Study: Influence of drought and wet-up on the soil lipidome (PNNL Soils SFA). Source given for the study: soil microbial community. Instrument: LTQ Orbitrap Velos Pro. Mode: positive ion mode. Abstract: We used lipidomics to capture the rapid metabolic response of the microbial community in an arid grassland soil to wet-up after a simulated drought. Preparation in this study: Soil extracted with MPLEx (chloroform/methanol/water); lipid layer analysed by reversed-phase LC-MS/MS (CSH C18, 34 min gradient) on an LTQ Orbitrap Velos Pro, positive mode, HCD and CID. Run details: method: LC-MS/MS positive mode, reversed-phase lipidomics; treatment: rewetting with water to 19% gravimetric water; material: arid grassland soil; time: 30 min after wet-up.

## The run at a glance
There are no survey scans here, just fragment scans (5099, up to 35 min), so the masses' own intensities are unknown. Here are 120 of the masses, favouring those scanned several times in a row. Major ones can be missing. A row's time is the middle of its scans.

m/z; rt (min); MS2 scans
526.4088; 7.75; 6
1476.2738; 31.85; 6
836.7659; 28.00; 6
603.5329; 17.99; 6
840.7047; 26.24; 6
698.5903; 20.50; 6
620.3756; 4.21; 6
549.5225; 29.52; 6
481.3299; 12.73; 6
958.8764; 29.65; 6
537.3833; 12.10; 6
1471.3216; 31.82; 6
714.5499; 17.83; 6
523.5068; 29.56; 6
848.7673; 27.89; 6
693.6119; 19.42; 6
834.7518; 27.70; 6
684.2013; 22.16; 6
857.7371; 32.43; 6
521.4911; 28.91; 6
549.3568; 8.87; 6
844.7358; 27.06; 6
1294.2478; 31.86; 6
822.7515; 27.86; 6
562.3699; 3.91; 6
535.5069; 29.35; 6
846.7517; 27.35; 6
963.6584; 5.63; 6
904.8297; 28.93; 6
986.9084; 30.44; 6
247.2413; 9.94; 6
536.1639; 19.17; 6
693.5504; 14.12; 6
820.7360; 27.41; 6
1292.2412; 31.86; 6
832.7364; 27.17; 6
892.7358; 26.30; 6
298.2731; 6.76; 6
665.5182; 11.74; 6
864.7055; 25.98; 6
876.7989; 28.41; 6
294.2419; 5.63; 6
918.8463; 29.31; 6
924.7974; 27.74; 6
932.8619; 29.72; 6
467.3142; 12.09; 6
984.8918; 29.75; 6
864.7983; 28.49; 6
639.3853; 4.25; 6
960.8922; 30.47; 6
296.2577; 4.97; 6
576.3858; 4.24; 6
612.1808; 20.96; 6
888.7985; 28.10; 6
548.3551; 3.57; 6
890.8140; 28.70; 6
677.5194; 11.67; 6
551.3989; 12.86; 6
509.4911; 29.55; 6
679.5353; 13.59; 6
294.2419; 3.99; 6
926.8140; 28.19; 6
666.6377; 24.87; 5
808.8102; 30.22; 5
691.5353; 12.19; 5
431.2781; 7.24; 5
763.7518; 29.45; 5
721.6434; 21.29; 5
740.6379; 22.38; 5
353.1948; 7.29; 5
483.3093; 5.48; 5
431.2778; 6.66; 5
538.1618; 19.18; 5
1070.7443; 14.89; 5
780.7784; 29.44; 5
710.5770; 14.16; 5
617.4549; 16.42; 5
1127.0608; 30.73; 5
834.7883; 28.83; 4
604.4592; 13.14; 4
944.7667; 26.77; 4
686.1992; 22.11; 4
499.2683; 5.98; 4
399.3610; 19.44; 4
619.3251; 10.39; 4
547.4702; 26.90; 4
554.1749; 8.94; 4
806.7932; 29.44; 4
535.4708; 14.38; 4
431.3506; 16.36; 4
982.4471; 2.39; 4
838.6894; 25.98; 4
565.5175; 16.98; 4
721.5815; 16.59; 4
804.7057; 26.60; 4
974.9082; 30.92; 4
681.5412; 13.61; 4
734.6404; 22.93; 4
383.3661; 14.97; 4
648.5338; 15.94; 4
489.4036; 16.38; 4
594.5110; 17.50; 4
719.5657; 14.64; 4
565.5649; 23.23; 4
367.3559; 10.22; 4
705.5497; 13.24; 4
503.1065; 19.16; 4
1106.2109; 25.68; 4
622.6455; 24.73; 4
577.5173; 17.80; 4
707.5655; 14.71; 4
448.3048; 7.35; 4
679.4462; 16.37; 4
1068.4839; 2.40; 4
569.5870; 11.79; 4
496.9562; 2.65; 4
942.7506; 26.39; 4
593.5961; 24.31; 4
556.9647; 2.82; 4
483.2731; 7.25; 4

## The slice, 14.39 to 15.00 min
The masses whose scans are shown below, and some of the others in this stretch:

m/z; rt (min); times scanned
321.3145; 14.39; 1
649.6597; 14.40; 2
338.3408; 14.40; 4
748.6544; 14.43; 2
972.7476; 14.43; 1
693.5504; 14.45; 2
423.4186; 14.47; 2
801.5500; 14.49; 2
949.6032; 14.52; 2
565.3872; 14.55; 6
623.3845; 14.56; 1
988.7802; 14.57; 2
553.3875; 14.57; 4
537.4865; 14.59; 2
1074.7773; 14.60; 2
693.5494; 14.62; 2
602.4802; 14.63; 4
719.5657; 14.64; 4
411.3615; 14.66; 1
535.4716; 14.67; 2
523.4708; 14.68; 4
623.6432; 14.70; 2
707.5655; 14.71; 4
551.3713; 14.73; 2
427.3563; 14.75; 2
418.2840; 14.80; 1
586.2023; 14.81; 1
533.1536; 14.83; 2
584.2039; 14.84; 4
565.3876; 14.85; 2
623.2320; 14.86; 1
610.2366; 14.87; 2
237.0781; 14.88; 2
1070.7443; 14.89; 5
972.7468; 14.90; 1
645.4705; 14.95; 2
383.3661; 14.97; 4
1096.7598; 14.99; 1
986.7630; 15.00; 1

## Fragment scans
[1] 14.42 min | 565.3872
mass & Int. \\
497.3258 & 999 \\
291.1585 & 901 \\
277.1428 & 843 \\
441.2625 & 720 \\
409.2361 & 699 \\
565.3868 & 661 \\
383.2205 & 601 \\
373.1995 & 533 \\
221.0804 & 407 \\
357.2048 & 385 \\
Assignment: Likely formula C36H52O5 ([M+H]+, ion C36H53O5+).
Fragment ions:
221.0804 = C12H13O4+
277.1428 = C16H21O4+
291.1585 = C17H23O4+
357.2048 = C22H29O4+
373.1995 = C22H29O5+
383.2205 = C24H31O4+
409.2361 = C26H33O4+
441.2625 = C27H37O5+
497.3258 = C31H45O5+ (loss of C5H8)
565.3868 = precursor

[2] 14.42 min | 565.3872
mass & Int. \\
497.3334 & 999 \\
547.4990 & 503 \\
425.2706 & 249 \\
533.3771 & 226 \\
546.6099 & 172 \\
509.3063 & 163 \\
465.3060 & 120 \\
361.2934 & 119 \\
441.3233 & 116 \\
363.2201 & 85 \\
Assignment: Composition C36H53O5+; not identified further. This scan alone may not settle the call. Some main peaks are unassigned, so the spectrum may be mixed.

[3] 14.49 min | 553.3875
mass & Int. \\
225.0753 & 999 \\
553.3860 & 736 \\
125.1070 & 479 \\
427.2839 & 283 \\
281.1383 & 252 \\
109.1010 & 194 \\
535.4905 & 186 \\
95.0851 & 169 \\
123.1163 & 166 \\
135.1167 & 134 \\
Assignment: Likely formula C35H52O5 ([M+H]+, ion C35H53O5+).
Fragment ions:
95.0851 = C7H11+
109.1010 = C8H13+
123.1163 = C9H15+
135.1167 = C10H15+
225.0753 = C11H13O5+
281.1383 = C15H21O5+
427.2839 = C27H39O4+
553.3860 = precursor

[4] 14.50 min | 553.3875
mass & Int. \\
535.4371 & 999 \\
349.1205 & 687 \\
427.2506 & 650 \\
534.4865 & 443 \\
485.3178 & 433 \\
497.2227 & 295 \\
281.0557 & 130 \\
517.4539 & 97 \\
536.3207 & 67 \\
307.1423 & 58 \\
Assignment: Best ion formula, uncertain: C35H53O5+. This scan alone may not settle the call. Some main peaks are unassigned, so the spectrum may be mixed.

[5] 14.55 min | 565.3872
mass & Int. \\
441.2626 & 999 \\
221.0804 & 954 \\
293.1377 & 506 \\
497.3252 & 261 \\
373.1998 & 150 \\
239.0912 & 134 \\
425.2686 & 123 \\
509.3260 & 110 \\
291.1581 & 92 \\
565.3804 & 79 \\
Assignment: Likely formula C36H52O5 ([M+H]+, ion C36H53O5+).
Chance of each structure for C36H52O5 [M+H]+:
CCC(C)C(=O)C12C(=O)C3=C(OC(C)(C)C4OC34)C(CC=C(C)C)(CC(CC=C(C)C)C1(C)CCC=C(C)C)C2=O (in silico) 14%
other 86%
Fragment ions:
221.0804 = C12H13O4+
239.0912 = C12H15O5+
291.1581 = C17H23O4+
293.1377 = C16H21O5+
373.1998 = C22H29O5+
425.2686 = C27H37O4+
441.2626 = C27H37O5+
497.3252 = C31H45O5+ (loss of C5H8)
509.3260 = C32H45O5+ (loss of C4H8)

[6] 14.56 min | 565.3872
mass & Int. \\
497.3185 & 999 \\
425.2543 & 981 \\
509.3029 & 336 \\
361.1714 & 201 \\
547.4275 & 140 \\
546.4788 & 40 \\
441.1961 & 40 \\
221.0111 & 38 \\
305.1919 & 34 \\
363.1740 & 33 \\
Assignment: Best ion formula, uncertain: C36H53O5+. This scan alone may not settle the call. Some main peaks are unassigned, so the spectrum may be mixed.

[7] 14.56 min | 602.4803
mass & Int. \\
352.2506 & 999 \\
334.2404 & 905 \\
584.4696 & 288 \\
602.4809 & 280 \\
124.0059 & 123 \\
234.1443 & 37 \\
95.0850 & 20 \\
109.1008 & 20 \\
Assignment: Best ion formula, uncertain: C34H68NO5S+. This scan alone may not settle the call.
Fragment ions:
124.0059 = C2H6NO3S+
334.2404 = C17H36NO3S+
352.2506 = C17H38NO4S+
584.4696 = C34H66NO4S+ (loss of H2O)
602.4809 = precursor

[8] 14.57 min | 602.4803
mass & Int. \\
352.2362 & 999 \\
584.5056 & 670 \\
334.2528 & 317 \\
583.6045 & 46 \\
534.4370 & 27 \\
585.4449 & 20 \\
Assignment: Best ion formula, uncertain: C34H68NO5S+. This scan alone may not settle the call. Some main peaks are unassigned, so the spectrum may be mixed.

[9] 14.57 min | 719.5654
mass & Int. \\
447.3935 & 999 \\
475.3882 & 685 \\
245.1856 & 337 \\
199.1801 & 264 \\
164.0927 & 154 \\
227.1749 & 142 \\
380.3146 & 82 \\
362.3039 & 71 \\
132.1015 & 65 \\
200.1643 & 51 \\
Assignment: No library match. Formula candidates: C39H80N2O7P+, score 0.13. Low-mass fragments fit 164.0927 C7H10N5+, 132.1015 C6H14NO2+.

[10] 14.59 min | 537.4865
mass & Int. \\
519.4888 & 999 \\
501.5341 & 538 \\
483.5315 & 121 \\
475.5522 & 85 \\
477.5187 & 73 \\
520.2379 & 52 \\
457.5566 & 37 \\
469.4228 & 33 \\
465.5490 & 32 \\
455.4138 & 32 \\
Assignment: Composition C34H65O4+; not identified further. This scan alone may not settle the call. Some main peaks are unassigned, so the spectrum may be mixed.

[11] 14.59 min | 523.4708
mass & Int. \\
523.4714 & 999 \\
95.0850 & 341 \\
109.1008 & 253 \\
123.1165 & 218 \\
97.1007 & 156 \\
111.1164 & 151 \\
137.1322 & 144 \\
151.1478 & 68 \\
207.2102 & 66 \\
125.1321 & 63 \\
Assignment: Best ion formula, uncertain: C33H63O4+.
Fragment ions:
95.0850 = C7H11+
97.1007 = C7H13+
109.1008 = C8H13+
111.1164 = C8H15+
123.1165 = C9H15+
125.1321 = C9H17+
137.1322 = C10H17+
151.1478 = C11H19+
207.2102 = C15H27+
523.4714 = precursor

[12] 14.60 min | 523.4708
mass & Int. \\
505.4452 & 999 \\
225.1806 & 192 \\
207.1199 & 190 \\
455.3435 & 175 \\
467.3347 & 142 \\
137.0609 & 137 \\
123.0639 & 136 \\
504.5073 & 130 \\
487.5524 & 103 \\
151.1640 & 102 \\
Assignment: Composition C33H63O4+; not identified further. This scan alone may not settle the call.

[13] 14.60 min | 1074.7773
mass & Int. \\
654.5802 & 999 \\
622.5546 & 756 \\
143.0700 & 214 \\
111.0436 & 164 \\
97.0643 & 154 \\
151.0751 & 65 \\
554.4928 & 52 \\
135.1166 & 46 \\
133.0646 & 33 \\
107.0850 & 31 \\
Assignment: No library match. No formula scored well. Low-mass fragments fit 143.0700 C7H11O3+, 111.0436 C6H7O2+.

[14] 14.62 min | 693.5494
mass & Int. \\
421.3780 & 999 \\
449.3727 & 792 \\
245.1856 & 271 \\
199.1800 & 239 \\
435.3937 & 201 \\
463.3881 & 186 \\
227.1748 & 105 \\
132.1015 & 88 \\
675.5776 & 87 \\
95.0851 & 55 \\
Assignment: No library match. No formula scored well. Low-mass fragments fit 132.1015 C6H14NO2+, 95.0851 C7H11+.

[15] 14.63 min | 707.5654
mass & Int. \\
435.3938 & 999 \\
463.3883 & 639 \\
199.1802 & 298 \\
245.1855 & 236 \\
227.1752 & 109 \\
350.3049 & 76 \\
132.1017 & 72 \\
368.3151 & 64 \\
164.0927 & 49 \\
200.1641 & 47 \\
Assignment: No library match. Formula candidates: C38H80N2O7P+, score 0.11. Low-mass fragments fit 132.1017 C6H14NO2+.

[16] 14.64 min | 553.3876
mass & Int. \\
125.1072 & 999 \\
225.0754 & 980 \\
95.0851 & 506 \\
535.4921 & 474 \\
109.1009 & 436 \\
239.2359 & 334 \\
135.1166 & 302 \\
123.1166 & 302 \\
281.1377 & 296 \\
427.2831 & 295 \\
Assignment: Likely formula C35H52O5 ([M+H]+, ion C35H53O5+).
Fragment ions:
95.0851 = C7H11+
109.1009 = C8H13+
123.1166 = C9H15+
135.1166 = C10H15+
225.0754 = C11H13O5+
239.2359 = C16H31O+
281.1377 = C15H21O5+
427.2831 = C27H39O4+

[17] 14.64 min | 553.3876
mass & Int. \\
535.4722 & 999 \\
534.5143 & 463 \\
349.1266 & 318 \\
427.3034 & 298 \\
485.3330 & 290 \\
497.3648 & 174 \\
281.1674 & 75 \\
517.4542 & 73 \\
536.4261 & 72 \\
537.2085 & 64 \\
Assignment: Best ion formula, uncertain: C35H53O5+. This scan alone may not settle the call. Some main peaks are unassigned, so the spectrum may be mixed.

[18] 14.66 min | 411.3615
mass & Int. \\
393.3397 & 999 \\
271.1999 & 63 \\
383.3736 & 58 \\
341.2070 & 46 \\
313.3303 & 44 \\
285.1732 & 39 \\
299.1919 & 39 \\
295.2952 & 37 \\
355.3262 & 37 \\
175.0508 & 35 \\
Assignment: Best ion formula, uncertain: C29H47O+. This scan alone may not settle the call. Some main peaks are unassigned, so the spectrum may be mixed.

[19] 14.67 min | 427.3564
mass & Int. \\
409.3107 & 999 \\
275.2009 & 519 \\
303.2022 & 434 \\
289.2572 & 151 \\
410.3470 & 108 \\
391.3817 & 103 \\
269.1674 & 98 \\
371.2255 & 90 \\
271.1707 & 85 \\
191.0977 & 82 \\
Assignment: Best ion formula, uncertain: C29H47O2+. Some main peaks are unassigned, so the spectrum may be mixed.

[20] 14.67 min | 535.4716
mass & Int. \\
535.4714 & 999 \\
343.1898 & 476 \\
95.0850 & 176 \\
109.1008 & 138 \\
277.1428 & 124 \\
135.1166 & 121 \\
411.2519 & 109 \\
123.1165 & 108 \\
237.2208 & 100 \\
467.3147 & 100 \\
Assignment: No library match. No formula scored well. Low-mass fragments fit 135.1166 C10H15+, 123.1165 C9H15+, 109.1008 C8H13+, 95.0850 C7H11+.

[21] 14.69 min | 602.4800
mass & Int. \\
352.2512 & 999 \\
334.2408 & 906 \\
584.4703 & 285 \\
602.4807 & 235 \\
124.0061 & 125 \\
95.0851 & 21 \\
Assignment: Best ion formula, uncertain: C34H68NO5S+. This scan alone may not settle the call.
Chance of each structure for C34H69NO6S [M+H-H2O]+:
Sulfobacin A, CC(C)CCCCCCCCCCCC(O)CC(=O)NC(CS(=O)(=O)O)C(O)CCCCCCCCCCCC(C)C 14%
other 86%
Fragment ions:
124.0061 = C2H6NO3S+
334.2408 = C17H36NO3S+
352.2512 = C17H38NO4S+
584.4703 = C34H66NO4S+ (loss of H2O)
602.4807 = precursor

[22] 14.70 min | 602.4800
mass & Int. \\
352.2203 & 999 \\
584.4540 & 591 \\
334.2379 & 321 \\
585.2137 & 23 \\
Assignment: Best ion formula, uncertain: C34H68NO5S+. This scan alone may not settle the call. Some main peaks are unassigned, so the spectrum may be mixed.

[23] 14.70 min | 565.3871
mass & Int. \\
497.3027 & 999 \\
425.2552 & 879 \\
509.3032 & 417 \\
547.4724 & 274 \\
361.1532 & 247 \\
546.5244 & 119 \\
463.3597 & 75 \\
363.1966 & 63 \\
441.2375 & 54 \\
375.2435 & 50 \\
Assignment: Best ion formula, uncertain: C36H53O5+. This scan alone may not settle the call. Some main peaks are unassigned, so the spectrum may be mixed.

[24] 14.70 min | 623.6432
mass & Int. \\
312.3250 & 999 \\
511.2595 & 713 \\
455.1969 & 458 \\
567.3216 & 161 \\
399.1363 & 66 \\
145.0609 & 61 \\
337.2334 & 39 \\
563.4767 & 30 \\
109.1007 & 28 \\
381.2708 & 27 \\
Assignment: Best ion formula, uncertain: C40H83N2O2+. This scan alone may not settle the call. Some main peaks are unassigned, so the spectrum may be mixed.

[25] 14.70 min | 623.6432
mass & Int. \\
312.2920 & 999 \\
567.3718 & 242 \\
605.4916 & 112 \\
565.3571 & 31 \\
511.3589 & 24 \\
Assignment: Best ion formula, uncertain: C40H83N2O2+.

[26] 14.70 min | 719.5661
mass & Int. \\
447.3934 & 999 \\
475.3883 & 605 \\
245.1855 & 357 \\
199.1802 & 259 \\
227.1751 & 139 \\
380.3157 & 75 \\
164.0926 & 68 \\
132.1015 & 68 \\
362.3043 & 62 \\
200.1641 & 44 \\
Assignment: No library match. Formula candidates: C39H80N2O7P+, score 0.33. Low-mass fragments fit 164.0926 C7H10N5+, 132.1015 C6H14NO2+.

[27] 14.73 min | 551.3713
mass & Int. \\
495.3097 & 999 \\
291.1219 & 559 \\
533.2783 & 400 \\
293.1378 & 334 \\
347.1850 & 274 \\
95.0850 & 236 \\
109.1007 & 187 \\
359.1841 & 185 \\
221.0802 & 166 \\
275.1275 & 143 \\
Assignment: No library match. No formula scored well. Precursor loses C4H8 to 495.3097. Low-mass fragments fit 109.1007 C8H13+, 95.0850 C7H11+.

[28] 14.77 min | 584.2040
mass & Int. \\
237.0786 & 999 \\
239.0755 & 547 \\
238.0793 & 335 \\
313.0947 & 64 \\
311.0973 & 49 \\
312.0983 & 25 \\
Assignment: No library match. Formula candidates: C29H34N3O8S+, score 0.14.

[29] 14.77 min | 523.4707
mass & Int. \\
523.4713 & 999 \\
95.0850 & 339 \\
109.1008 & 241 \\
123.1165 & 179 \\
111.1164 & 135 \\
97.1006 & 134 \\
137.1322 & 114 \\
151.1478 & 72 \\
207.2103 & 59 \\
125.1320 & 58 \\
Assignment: Best ion formula, uncertain: C33H63O4+.
Fragment ions:
95.0850 = C7H11+
97.1006 = C7H13+
109.1008 = C8H13+
111.1164 = C8H15+
123.1165 = C9H15+
125.1320 = C9H17+
137.1322 = C10H17+
151.1478 = C11H19+
207.2103 = C15H27+
523.4713 = precursor

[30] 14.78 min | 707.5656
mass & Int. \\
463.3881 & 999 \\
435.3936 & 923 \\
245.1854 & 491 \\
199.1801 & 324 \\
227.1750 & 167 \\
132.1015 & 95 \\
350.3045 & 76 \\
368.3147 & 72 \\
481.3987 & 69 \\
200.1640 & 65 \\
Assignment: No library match. Formula candidates: C38H80N2O7P+, score 0.12. Low-mass fragments fit 132.1015 C6H14NO2+.

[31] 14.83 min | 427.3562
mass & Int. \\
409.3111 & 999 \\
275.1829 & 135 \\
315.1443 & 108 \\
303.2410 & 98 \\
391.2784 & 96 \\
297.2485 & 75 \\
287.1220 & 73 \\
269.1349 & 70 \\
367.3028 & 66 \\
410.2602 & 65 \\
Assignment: Composition C29H47O2+; not identified further. This scan alone may not settle the call. Some main peaks are unassigned, so the spectrum may be mixed.

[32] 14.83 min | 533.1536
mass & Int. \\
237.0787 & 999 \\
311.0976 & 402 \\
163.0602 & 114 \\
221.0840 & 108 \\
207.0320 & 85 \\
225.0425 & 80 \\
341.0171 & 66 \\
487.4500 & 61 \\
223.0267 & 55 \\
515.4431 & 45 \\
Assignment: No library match. Formula candidates: C19H35O13P2+, score 0.21.

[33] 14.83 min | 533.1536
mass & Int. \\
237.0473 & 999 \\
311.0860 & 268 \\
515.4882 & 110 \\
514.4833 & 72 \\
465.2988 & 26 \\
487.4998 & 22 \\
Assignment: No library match. Formula candidates: C28H25N2O9+, score 0.15.

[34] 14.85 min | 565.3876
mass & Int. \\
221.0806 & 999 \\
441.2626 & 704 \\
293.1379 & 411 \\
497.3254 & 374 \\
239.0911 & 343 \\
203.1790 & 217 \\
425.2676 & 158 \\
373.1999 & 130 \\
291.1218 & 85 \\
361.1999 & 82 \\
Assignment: Likely formula C36H52O5 ([M+H]+, ion C36H53O5+).
Chance of each structure for C36H52O5 [M+H]+:
CCC(C)C(=O)C12C(=O)C3=C(OC(C)(C)C4OC34)C(CC=C(C)C)(CC(CC=C(C)C)C1(C)CCC=C(C)C)C2=O (in silico) 14%
other 86%
Fragment ions:
203.1790 = C15H23+
221.0806 = C12H13O4+
239.0911 = C12H15O5+
291.1218 = C16H19O5+
293.1379 = C16H21O5+
361.1999 = C21H29O5+
373.1999 = C22H29O5+
425.2676 = C27H37O4+
441.2626 = C27H37O5+
497.3254 = C31H45O5+ (loss of C5H8)

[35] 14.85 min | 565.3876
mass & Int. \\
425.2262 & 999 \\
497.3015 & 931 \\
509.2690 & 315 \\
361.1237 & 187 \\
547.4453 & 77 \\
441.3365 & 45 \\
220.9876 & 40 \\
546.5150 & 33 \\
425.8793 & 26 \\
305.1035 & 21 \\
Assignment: Best ion formula, uncertain: C36H53O5+. This scan alone may not settle the call. Some main peaks are unassigned, so the spectrum may be mixed.

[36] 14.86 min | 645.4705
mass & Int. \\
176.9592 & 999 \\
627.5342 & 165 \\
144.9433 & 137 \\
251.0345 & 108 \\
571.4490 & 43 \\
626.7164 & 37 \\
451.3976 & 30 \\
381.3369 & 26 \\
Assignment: Best ion formula, uncertain: C39H65O7+. This scan alone may not settle the call. Some main peaks are unassigned, so the spectrum may be mixed.

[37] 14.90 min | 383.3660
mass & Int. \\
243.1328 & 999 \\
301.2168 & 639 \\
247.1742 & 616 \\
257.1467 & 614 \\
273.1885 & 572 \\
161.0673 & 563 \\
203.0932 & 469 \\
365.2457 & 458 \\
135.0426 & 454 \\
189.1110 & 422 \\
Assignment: Composition C28H47+; not identified further. This scan alone may not settle the call. Some main peaks are unassigned, so the spectrum may be mixed.

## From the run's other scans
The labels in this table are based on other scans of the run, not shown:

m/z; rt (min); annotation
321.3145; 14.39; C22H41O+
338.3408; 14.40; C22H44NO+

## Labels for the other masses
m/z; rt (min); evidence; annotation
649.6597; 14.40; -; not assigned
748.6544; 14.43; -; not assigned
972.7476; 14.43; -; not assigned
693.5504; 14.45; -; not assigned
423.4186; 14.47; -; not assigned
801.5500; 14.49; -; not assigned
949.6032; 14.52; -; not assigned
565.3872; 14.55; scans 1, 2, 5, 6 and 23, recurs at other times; probably C36H52O5 [M+H]+ (perhaps background, or a peak's tail)
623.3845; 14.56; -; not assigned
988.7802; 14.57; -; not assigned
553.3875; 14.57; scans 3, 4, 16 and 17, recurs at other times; probably C35H52O5 [M+H]+ (perhaps background, or a peak's tail)
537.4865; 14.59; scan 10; probably C34H65O4+ (the spectrum may be mixed)
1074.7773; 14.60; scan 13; not assigned
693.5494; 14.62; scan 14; not assigned
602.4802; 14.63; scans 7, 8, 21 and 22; tentatively C34H68NO5S+
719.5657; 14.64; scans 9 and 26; not assigned
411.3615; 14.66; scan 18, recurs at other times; tentatively C29H47O+ (the spectrum may be mixed) (perhaps background, or a peak's tail)
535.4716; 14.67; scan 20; not assigned
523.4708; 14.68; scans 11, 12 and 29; tentatively C33H63O4+
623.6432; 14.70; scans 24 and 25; tentatively C40H83N2O2+ (the spectrum may be mixed)
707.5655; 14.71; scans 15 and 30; not assigned
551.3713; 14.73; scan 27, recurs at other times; not assigned (perhaps background, or a peak's tail)
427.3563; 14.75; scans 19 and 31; tentatively C29H47O2+ (the spectrum may be mixed)
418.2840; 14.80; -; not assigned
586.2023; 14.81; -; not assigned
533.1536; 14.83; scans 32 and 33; not assigned
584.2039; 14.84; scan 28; not assigned
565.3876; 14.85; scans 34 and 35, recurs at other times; probably C36H52O5 [M+H]+ (perhaps background, or a peak's tail)
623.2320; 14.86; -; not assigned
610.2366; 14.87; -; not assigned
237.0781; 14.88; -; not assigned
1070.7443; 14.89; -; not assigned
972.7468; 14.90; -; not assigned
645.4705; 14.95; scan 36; tentatively C39H65O7+ (the spectrum may be mixed)
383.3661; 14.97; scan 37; probably C28H47+ (the spectrum may be mixed)
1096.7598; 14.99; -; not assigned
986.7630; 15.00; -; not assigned